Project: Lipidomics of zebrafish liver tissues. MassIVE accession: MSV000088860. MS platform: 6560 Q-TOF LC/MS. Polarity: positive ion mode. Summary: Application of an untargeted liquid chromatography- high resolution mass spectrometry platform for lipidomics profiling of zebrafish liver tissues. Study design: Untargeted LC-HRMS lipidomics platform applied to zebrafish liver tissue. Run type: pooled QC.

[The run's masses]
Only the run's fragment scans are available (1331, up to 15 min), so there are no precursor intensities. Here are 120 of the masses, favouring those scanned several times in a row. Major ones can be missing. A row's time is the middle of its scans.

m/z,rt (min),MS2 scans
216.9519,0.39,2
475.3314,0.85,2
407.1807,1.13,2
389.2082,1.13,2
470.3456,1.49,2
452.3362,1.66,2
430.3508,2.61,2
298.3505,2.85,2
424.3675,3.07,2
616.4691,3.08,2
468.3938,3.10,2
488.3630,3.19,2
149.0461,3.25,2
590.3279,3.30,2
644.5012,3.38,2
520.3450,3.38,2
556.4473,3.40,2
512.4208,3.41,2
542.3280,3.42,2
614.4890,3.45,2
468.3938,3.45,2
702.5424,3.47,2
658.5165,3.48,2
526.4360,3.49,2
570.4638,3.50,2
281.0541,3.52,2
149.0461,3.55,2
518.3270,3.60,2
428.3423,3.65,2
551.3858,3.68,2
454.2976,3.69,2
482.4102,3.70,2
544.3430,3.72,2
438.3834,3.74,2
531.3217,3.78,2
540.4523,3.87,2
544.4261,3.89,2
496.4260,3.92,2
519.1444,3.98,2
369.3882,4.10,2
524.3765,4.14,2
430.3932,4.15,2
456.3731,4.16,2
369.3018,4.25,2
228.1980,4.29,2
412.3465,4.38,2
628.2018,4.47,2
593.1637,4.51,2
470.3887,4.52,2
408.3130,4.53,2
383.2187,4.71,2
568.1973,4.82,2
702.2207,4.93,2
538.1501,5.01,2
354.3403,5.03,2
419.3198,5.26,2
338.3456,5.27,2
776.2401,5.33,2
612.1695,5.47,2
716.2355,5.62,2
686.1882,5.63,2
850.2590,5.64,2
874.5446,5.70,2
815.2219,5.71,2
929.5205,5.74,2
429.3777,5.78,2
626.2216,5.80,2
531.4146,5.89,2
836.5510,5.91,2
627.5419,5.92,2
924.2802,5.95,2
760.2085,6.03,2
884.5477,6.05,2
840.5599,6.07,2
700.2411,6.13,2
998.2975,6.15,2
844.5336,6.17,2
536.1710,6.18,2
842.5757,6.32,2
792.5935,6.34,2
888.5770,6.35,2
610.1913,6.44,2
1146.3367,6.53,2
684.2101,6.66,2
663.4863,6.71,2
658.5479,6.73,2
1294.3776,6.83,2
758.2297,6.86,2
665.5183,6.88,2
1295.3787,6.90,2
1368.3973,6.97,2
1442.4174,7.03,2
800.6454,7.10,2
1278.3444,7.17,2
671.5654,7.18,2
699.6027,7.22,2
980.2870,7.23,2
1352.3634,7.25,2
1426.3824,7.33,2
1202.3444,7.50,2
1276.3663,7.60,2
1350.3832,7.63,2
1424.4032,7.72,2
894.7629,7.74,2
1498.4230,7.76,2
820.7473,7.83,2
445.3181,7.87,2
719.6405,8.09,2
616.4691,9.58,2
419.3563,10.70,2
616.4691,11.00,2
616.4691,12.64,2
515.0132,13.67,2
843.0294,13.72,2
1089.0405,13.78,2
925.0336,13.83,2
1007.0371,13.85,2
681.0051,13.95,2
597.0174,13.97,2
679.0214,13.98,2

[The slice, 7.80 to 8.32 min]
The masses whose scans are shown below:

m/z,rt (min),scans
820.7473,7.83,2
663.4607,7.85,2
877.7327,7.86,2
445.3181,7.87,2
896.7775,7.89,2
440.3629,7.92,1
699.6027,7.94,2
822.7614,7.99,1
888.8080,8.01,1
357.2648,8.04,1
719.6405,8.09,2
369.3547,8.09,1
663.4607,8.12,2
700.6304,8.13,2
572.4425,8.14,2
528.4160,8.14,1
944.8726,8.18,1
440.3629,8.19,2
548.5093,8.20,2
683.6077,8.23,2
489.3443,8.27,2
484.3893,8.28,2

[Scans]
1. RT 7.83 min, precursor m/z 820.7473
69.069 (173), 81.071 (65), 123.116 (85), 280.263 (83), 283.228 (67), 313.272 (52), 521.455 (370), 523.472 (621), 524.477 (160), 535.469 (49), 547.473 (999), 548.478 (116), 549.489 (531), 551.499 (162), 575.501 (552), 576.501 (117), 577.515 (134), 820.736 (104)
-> Level 3: TG 48:2 | C51H94O6 | [M+NH4]+.
Peaks: 69.069: C5H9+; 123.116: C9H15+; 280.263: C18H34NO+; 313.272: C19H37O3+; 521.455: C33H61O4+; 523.472: C33H63O4+; 535.469: C34H63O4+; 547.473: C35H63O4+; 549.489: C35H65O4+; 551.499: C35H67O4+; 575.501: C37H67O4+; 577.515: C37H69O4+; 820.736: C51H98NO6+ (precursor)

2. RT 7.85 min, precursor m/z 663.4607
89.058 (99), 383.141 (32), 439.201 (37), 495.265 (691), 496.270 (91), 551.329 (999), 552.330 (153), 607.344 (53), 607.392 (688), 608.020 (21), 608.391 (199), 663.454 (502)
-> Likely Tris(2,4-di-tert-butylphenyl)phosphate, CC(C)(C)c1ccc(OP(=O)(Oc2ccc(C(C)(C)C)cc2C(C)(C)C)Oc2ccc(C(C)(C)C)cc2C(C)(C)C)c(C(C)(C)C)c1 (C42H63O4P, [M+H]+). (p = 0.87). Likely class: Organic phosphoric acids and derivatives.
Peaks: 495.265: C30H40O4P+ (C12H24 lost); 551.329: C34H48O4P+ (C8H16 lost); 607.392: C38H56O4P+ (C4H8 lost); 663.454: C42H64O4P+ (precursor)
Possible structures for C42H63O4P [M+H]+ (probability): Tris(2,4-di-tert-butylphenyl)phosphate, CC(C)(C)c1ccc(OP(=O)(Oc2ccc(C(C)(C)C)cc2C(C)(C)C)Oc2ccc(C(C)(C)C)cc2C(C)(C)C)c(C(C)(C)C)c1 0.87; not listed 0.13

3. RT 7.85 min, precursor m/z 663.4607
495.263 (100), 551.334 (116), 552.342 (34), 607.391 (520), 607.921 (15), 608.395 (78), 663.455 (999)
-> Likely Tris(2,4-di-tert-butylphenyl)phosphate, CC(C)(C)c1ccc(OP(=O)(Oc2ccc(C(C)(C)C)cc2C(C)(C)C)Oc2ccc(C(C)(C)C)cc2C(C)(C)C)c(C(C)(C)C)c1 (C42H63O4P, [M+H]+). (p = 0.86). Likely class: Organic phosphoric acids and derivatives.
Peaks: 495.263: C30H40O4P+ (C12H24 lost); 607.391: C38H56O4P+ (C4H8 lost); 663.455: C42H64O4P+ (precursor)
Possible structures for C42H63O4P [M+H]+ (probability): Tris(2,4-di-tert-butylphenyl)phosphate, CC(C)(C)c1ccc(OP(=O)(Oc2ccc(C(C)(C)C)cc2C(C)(C)C)Oc2ccc(C(C)(C)C)cc2C(C)(C)C)c(C(C)(C)C)c1 0.86; not listed 0.14

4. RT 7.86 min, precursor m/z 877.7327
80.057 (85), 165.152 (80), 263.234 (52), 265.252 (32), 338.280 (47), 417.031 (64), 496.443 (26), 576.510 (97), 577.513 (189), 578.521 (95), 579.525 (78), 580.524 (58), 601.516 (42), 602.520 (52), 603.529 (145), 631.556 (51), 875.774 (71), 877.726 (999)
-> Ion formula probably C57H97O6+. This scan alone may not settle the call.

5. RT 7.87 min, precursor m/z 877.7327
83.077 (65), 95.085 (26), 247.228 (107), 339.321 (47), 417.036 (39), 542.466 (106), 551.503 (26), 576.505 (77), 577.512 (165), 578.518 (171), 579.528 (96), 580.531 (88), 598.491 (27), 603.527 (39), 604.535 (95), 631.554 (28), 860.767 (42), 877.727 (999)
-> Ion formula probably C57H97O6+. This scan alone may not settle the call.

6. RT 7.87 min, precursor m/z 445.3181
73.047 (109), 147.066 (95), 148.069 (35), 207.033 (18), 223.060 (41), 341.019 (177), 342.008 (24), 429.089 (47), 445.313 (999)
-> Ion formula C22H46NaO7+; adduct and structure open. This ion alone may not settle the call.

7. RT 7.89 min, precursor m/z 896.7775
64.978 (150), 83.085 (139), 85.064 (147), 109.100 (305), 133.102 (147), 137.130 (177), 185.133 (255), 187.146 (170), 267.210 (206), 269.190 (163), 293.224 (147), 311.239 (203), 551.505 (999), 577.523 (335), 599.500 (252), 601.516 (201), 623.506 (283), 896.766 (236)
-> Ion formula C57H102NO6+; adduct and structure open. (p = 0.99). Likely class: Glycerolipids.
Peaks: 83.085: C6H11+; 85.064: C5H9O+; 185.133: C14H17+; 267.210: C20H27+; 269.190: C19H25O+; 293.224: C22H29+; 551.505: C35H67O4+; 577.523: C40H67NO+•; 599.500: C39H67O4+; 601.516: C39H69O4+; 623.506: C41H67O4+; 896.766: C57H102NO6+ (precursor)

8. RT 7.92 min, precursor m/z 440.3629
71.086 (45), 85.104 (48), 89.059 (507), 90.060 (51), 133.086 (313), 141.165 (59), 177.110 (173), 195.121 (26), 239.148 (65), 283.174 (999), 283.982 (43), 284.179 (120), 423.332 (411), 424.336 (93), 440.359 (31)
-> [M+NH4]+ of C22H46O7; a weak lead is CCCCCCCCCCOCCOCCOCCOCCOCCOCCO or something close to it. (p = 0.51). Likely class: Organooxygen compounds.
Peaks: 71.086: C5H11+; 89.059: C4H9O2+; 133.086: C6H13O3+; 141.165: C10H21+; 239.148: C10H23O6+; 283.174: C12H27O7+ (C10H23N lost); 423.332: C22H47O7+ (NH3 lost); 440.359: C22H50NO7+ (precursor)
Possible structures for C22H46O7 [M+NH4]+ (probability): CCCCCCCCCCOCCOCCOCCOCCOCCOCCO 0.42; CCCCCCCCC(C)OCCOCCOCCOCCOCCOCCO (in silico) 0.05; CCCCCC(CCC)COCCOCCOCCOCCOCCOCCO 0.05; not listed 0.48

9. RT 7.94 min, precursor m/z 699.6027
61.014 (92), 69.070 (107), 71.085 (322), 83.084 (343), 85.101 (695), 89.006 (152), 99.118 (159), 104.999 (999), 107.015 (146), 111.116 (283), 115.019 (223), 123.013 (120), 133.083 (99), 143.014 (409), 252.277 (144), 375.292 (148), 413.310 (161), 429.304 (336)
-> Small ions: 111.116 C8H15+, 99.118 C7H15+, 85.101 C6H13+, 83.084 C6H11+, 71.085 C5H11+, 69.070 C5H9+.

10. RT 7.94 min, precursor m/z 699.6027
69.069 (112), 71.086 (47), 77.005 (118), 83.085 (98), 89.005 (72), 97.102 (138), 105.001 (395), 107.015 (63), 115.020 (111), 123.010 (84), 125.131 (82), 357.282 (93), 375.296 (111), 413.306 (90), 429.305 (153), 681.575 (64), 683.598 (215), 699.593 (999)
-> Small ions: 125.131 C9H17+, 97.102 C7H13+, 83.085 C6H11+, 71.086 C5H11+, 69.069 C5H9+.

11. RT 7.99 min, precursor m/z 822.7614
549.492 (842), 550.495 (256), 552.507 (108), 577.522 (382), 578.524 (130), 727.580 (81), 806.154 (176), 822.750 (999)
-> Ion formula C51H100NO6+; adduct and structure open.

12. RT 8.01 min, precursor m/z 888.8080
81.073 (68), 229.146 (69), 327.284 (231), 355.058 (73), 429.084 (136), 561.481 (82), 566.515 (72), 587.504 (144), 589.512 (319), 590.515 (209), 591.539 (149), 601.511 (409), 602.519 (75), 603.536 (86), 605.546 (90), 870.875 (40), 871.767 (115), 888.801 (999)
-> Ion formula C56H106NO6+; adduct and structure open. This scan alone may not settle the call.

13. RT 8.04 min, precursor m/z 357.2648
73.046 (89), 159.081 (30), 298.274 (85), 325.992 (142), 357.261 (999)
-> Ion formula probably C18H38NaO5+. This ion alone may not settle the call.

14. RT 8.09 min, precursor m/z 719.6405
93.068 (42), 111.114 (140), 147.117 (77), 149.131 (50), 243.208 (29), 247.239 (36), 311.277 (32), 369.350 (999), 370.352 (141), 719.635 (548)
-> [M+H]+ of C49H82O3; a weak lead is CCCCCc1oc(CCCCCCCCCCC(=O)OC2CCC3(C)C(=CCC4C3CCC3(C)C(C(C)CCCC(C)C)CCC43)C2)c(C)c1C or something close to it. (p = 0.50). Likely class: Steroids and steroid derivatives. This scan alone may not settle the call.
Peaks: 147.117: C11H15+; 149.131: C11H17+; 369.350: C27H45+; 719.635: C49H83O3+ (precursor)
Possible structures for C49H82O3 [M+H]+ (probability): CCCCCc1oc(CCCCCCCCCCC(=O)OC2CCC3(C)C(=CCC4C3CCC3(C)C(C(C)CCCC(C)C)CCC43)C2)c(C)c1C 0.13; CCCc1oc(CCCCCCCCCCCCC(=O)OC2CCC3(C)C(=CCC4C3CCC3(C)C(C(C)CCCC(C)C)CCC43)C2)c(C)c1C 0.05; not listed 0.82

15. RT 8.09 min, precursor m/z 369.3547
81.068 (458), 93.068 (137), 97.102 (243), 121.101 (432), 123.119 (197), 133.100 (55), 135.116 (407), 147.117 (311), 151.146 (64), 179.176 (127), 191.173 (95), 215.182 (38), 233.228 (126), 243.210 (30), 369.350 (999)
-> Ion formula C27H45+; adduct and structure open. (p = 0.95).
Peaks: 97.102: C7H13+; 121.101: C9H13+; 133.100: C10H13+; 135.116: C10H15+; 147.117: C11H15+; 233.228: C17H29+ (C10H16 lost); 243.210: C18H27+ (C9H18 lost); 369.350: C27H45+ (precursor)

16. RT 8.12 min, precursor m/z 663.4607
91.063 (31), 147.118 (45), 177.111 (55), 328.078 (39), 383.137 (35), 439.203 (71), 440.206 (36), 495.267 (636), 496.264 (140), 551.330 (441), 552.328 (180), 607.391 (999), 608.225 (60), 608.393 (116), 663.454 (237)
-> Likely Tris(2,4-di-tert-butylphenyl)phosphate, CC(C)(C)c1ccc(OP(=O)(Oc2ccc(C(C)(C)C)cc2C(C)(C)C)Oc2ccc(C(C)(C)C)cc2C(C)(C)C)c(C(C)(C)C)c1 (C42H63O4P, [M+H]+). (p = 0.81). Likely class: Organic phosphoric acids and derivatives.
Peaks: 439.203: C26H32O4P+; 495.267: C30H40O4P+ (C12H24 lost); 551.330: C34H48O4P+ (C8H16 lost); 607.391: C38H56O4P+ (C4H8 lost); 663.454: C42H64O4P+ (precursor)
Possible structures for C42H63O4P [M+H]+ (probability): Tris(2,4-di-tert-butylphenyl)phosphate, CC(C)(C)c1ccc(OP(=O)(Oc2ccc(C(C)(C)C)cc2C(C)(C)C)Oc2ccc(C(C)(C)C)cc2C(C)(C)C)c(C(C)(C)C)c1 0.81; not listed 0.19

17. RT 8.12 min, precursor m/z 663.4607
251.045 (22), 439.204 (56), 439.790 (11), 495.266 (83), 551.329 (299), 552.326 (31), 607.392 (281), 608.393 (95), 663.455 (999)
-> Likely Tris(2,4-di-tert-butylphenyl)phosphate, CC(C)(C)c1ccc(OP(=O)(Oc2ccc(C(C)(C)C)cc2C(C)(C)C)Oc2ccc(C(C)(C)C)cc2C(C)(C)C)c(C(C)(C)C)c1 (C42H63O4P, [M+H]+). (p = 0.88). Likely class: Organic phosphoric acids and derivatives.
Peaks: 251.045: C12H12O4P+; 439.204: C26H32O4P+; 495.266: C30H40O4P+ (C12H24 lost); 551.329: C34H48O4P+ (C8H16 lost); 607.392: C38H56O4P+ (C4H8 lost); 663.455: C42H64O4P+ (precursor)
Possible structures for C42H63O4P [M+H]+ (probability): Tris(2,4-di-tert-butylphenyl)phosphate, CC(C)(C)c1ccc(OP(=O)(Oc2ccc(C(C)(C)C)cc2C(C)(C)C)Oc2ccc(C(C)(C)C)cc2C(C)(C)C)c(C(C)(C)C)c1 0.88; not listed 0.12

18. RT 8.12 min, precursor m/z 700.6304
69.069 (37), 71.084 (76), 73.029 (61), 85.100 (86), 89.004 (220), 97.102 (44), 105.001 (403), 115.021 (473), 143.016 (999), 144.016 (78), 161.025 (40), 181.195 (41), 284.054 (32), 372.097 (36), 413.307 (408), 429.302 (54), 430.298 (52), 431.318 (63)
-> Ion formula probably C42H86NO4S+. (p = 0.58).
Peaks: 73.029: C3H5O2+; 85.100: C6H13+; 97.102: C7H13+; 105.001: C3H5O2S+; 115.021: C5H7OS+; 143.016: C6H7O2S+; 181.195: C13H25+; 431.318: C24H47O4S+

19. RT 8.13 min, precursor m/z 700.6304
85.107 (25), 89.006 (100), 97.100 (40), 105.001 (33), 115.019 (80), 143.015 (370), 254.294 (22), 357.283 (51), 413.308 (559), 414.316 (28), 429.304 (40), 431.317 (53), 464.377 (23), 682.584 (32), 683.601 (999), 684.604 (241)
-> Ion formula probably C42H86NO4S+.

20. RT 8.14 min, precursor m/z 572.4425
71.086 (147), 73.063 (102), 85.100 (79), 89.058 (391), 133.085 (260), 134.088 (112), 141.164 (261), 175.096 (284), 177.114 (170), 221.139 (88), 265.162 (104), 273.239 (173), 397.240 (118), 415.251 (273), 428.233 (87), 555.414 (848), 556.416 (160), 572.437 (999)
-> Ion formula C28H62NO10+; adduct and structure open. This scan alone may not settle the call.

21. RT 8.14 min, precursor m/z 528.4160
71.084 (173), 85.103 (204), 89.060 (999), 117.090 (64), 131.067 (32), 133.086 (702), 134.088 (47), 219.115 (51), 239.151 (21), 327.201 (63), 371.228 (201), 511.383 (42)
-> [M+NH4]+ of C26H54O9; a weak lead is CCCCCCCCCCOCCOCCOCCOCCOCCOCCOCCOCCO or something close to it. (p = 0.68). Likely class: Organooxygen compounds.
Peaks: 71.084: C5H11+; 89.060: C4H9O2+; 117.090: C6H13O2+; 133.086: C6H13O3+; 327.201: C14H31O8+; 371.228: C16H35O9+ (C10H23N lost); 511.383: C26H55O9+ (NH3 lost)

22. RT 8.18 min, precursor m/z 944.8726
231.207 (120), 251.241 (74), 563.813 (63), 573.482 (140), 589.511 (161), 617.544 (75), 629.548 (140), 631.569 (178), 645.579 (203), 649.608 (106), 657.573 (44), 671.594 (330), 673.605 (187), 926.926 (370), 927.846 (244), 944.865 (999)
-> Level 3: TG 57:3 | C60H110O6 | [M+NH4]+. Only the total of carbons and double bonds is known.
Peaks: 629.548: C41H73O4+; 631.569: C41H75O4+; 645.579: C42H77O4+; 671.594: C44H79O4+; 944.865: C60H114NO6+ (precursor)

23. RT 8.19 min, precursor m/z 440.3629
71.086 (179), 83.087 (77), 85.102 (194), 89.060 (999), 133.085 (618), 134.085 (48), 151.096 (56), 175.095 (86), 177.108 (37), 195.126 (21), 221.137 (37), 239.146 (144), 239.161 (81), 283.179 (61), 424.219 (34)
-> [M+NH4]+ of C22H46O7; a weak lead is CCCCCCCCCCOCCOCCOCCOCCOCCOCCO or something close to it. (p = 0.60).
Peaks: 71.086: C5H11+; 85.102: C6H13+; 89.060: C4H9O2+; 133.085: C6H13O3+; 151.096: C6H15O4+; 175.095: C8H15O4+

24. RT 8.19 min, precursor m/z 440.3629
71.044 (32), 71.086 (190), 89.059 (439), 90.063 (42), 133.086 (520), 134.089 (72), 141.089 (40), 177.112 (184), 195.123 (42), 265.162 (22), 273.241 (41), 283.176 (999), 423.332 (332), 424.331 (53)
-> [M+NH4]+ of C22H46O7; a weak lead is CCCCCCCCCCOCCOCCOCCOCCOCCOCCO or something close to it. (p = 0.51). Likely class: Organooxygen compounds.
Peaks: 71.086: C5H11+; 89.059: C4H9O2+; 133.086: C6H13O3+; 177.112: C8H17O4+; 195.123: C8H19O5+; 283.176: C12H27O7+ (C10H23N lost); 423.332: C22H47O7+ (NH3 lost)
Possible structures for C22H46O7 [M+NH4]+ (probability): CCCCCCCCCCOCCOCCOCCOCCOCCOCCO 0.42; CCCCCCCCC(C)OCCOCCOCCOCCOCCOCCO (in silico) 0.05; CCCCCC(CCC)COCCOCCOCCOCCOCCOCCO 0.05; not listed 0.48

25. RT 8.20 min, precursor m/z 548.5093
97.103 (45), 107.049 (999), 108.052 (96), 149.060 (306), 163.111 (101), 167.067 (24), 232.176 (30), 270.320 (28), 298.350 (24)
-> [M+NH4]+ of C35H62O3; probably Irganox 1076, CCCCCCCCCCCCCCCCCCOC(=O)CCc1cc(C(C)(C)C)c(O)c(C(C)(C)C)c1 or a near isomer. (p = 0.90). Likely class: Fatty Acyls.
Peaks: 107.049: C7H7O+; 149.060: C9H9O2+; 163.111: C11H15O+
Possible structures for C35H62O3 [M+NH4]+ (probability): Irganox 1076, CCCCCCCCCCCCCCCCCCOC(=O)CCc1cc(C(C)(C)C)c(O)c(C(C)(C)C)c1 0.40; not listed 0.60

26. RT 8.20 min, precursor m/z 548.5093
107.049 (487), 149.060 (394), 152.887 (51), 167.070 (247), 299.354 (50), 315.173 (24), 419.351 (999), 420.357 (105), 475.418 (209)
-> [M+NH4]+ of C35H62O3; probably Irganox 1076, CCCCCCCCCCCCCCCCCCOC(=O)CCc1cc(C(C)(C)C)c(O)c(C(C)(C)C)c1 or a near isomer. (p = 0.71). Likely class: Fatty Acyls.
Peaks: 107.049: C7H7O+; 149.060: C9H9O2+; 167.070: C9H11O3+; 419.351: C27H47O3+ (C8H19N lost)

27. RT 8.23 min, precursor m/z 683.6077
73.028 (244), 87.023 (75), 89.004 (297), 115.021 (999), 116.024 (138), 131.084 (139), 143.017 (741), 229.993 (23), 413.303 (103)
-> C42H83O4S+; most likely C42H82O4S as [M+H]+. No structure assigned. (p = 0.73).
Peaks: 73.028: C3H5O2+; 89.004: C3H5OS+; 115.021: C5H7OS+
Possible structures for C42H82O4S [M+H]+ (probability): octadecyl 3-(3-octadecoxy-3-oxopropyl)sulfanylpropanoate, CCCCCCCCCCCCCCCCCCOC(=O)CCSCCC(=O)OCCCCCCCCCCCCCCCCCC 0.45; CC(C)CCCCCCCCCCCCCCCOC(=O)CCSCCC(=O)OCCCCCCCCCCCCCCCC(C)C 0.04; not listed 0.51

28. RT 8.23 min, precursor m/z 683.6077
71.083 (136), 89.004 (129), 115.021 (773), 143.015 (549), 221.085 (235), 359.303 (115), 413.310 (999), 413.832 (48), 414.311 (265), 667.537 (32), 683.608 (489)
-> [M+H]+ of C42H82O4S; a weak lead is octadecyl 3-(3-octadecoxy-3-oxopropyl)sulfanylpropanoate, CCCCCCCCCCCCCCCCCCOC(=O)CCSCCC(=O)OCCCCCCCCCCCCCCCCCC or something close to it. (p = 0.60).
Peaks: 89.004: C3H5OS+; 115.021: C5H7OS+; 143.015: C6H7O2S+; 221.085: C9H17O4S+; 413.310: C24H45O3S+

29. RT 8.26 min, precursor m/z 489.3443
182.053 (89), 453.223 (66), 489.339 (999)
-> Ion formula C24H50NaO8+; adduct and structure open. This ion alone may not settle the call.

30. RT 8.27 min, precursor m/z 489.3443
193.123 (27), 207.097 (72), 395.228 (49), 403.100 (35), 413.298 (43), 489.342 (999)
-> Ion formula C24H50NaO8+; adduct and structure open. This ion alone may not settle the call.

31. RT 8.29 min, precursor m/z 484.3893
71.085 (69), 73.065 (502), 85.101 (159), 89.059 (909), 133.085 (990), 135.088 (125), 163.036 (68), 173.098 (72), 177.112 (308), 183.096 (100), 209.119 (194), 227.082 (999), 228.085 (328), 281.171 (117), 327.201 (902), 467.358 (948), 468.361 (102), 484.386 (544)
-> Ion formula C24H54NO8+; adduct and structure open. (p = 1.00).
Peaks: 71.085: C5H11+; 73.065: C4H9O+; 85.101: C6H13+; 89.059: C4H9O2+; 133.085: C6H13O3+; 177.112: C8H17O4+; 327.201: C14H31O8+ (C10H23N lost); 467.358: C24H51O8+ (NH3 lost); 484.386: C24H54NO8+ (precursor)

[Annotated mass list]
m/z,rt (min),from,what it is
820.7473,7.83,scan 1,"TG 48:2, C51H94O6 [M+NH4]+"
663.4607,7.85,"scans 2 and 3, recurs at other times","likely Tris(2,4-di-tert-butylphenyl)phosphate, C42H63O4P [M+H]+, usually a lab contaminant (perhaps background, or a peak's tail)"
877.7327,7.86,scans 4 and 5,tentatively C57H97O6+
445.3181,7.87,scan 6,probably C22H46NaO7+
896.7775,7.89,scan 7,C57H102NO6+
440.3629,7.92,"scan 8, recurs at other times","tentatively CCCCCCCCCCOCCOCCOCCOCCOCCOCCO or an isomer, C22H46O7 [M+NH4]+, usually a lab contaminant (perhaps background, or a peak's tail)"
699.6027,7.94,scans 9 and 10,no label
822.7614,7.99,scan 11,probably C51H100NO6+
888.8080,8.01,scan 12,probably C56H106NO6+
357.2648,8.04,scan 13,tentatively C18H38NaO5+
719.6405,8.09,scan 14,"tentatively CCCCCc1oc(CCCCCCCCCCC(=O)OC2CCC3(C)C(=CCC4C3CCC3(C)C(C(C)CCCC(C)C)CCC43)C2)c(C)c1C or an isomer, C49H82O3 [M+H]+"
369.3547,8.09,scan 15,C27H45+
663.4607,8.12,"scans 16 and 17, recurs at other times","likely Tris(2,4-di-tert-butylphenyl)phosphate, C42H63O4P [M+H]+, usually a lab contaminant (perhaps background, or a peak's tail)"
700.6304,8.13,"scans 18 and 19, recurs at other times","tentatively C42H86NO4S+ (perhaps background, or a peak's tail)"
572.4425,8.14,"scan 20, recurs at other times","probably C28H62NO10+ (perhaps background, or a peak's tail)"
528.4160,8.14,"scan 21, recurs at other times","tentatively CCCCCCCCCCOCCOCCOCCOCCOCCOCCOCCOCCO or an isomer, C26H54O9 [M+NH4]+, usually a lab contaminant (perhaps background, or a peak's tail)"
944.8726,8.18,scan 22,"TG 57:3, C60H110O6 [M+NH4]+"
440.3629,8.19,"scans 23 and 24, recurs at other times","tentatively CCCCCCCCCCOCCOCCOCCOCCOCCOCCO or an isomer, C22H46O7 [M+NH4]+, usually a lab contaminant (perhaps background, or a peak's tail)"
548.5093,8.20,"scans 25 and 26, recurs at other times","likely Irganox 1076 or an isomer, C35H62O3 [M+NH4]+, usually a lab contaminant (perhaps background, or a peak's tail)"
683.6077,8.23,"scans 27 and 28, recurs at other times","tentatively octadecyl 3-(3-octadecoxy-3-oxopropyl)sulfanylpropanoate or an isomer, C42H82O4S [M+H]+, usually a lab contaminant (perhaps background, or a peak's tail)"
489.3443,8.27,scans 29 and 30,probably C24H50NaO8+
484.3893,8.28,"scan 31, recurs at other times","C24H54NO8+ (perhaps background, or a peak's tail)"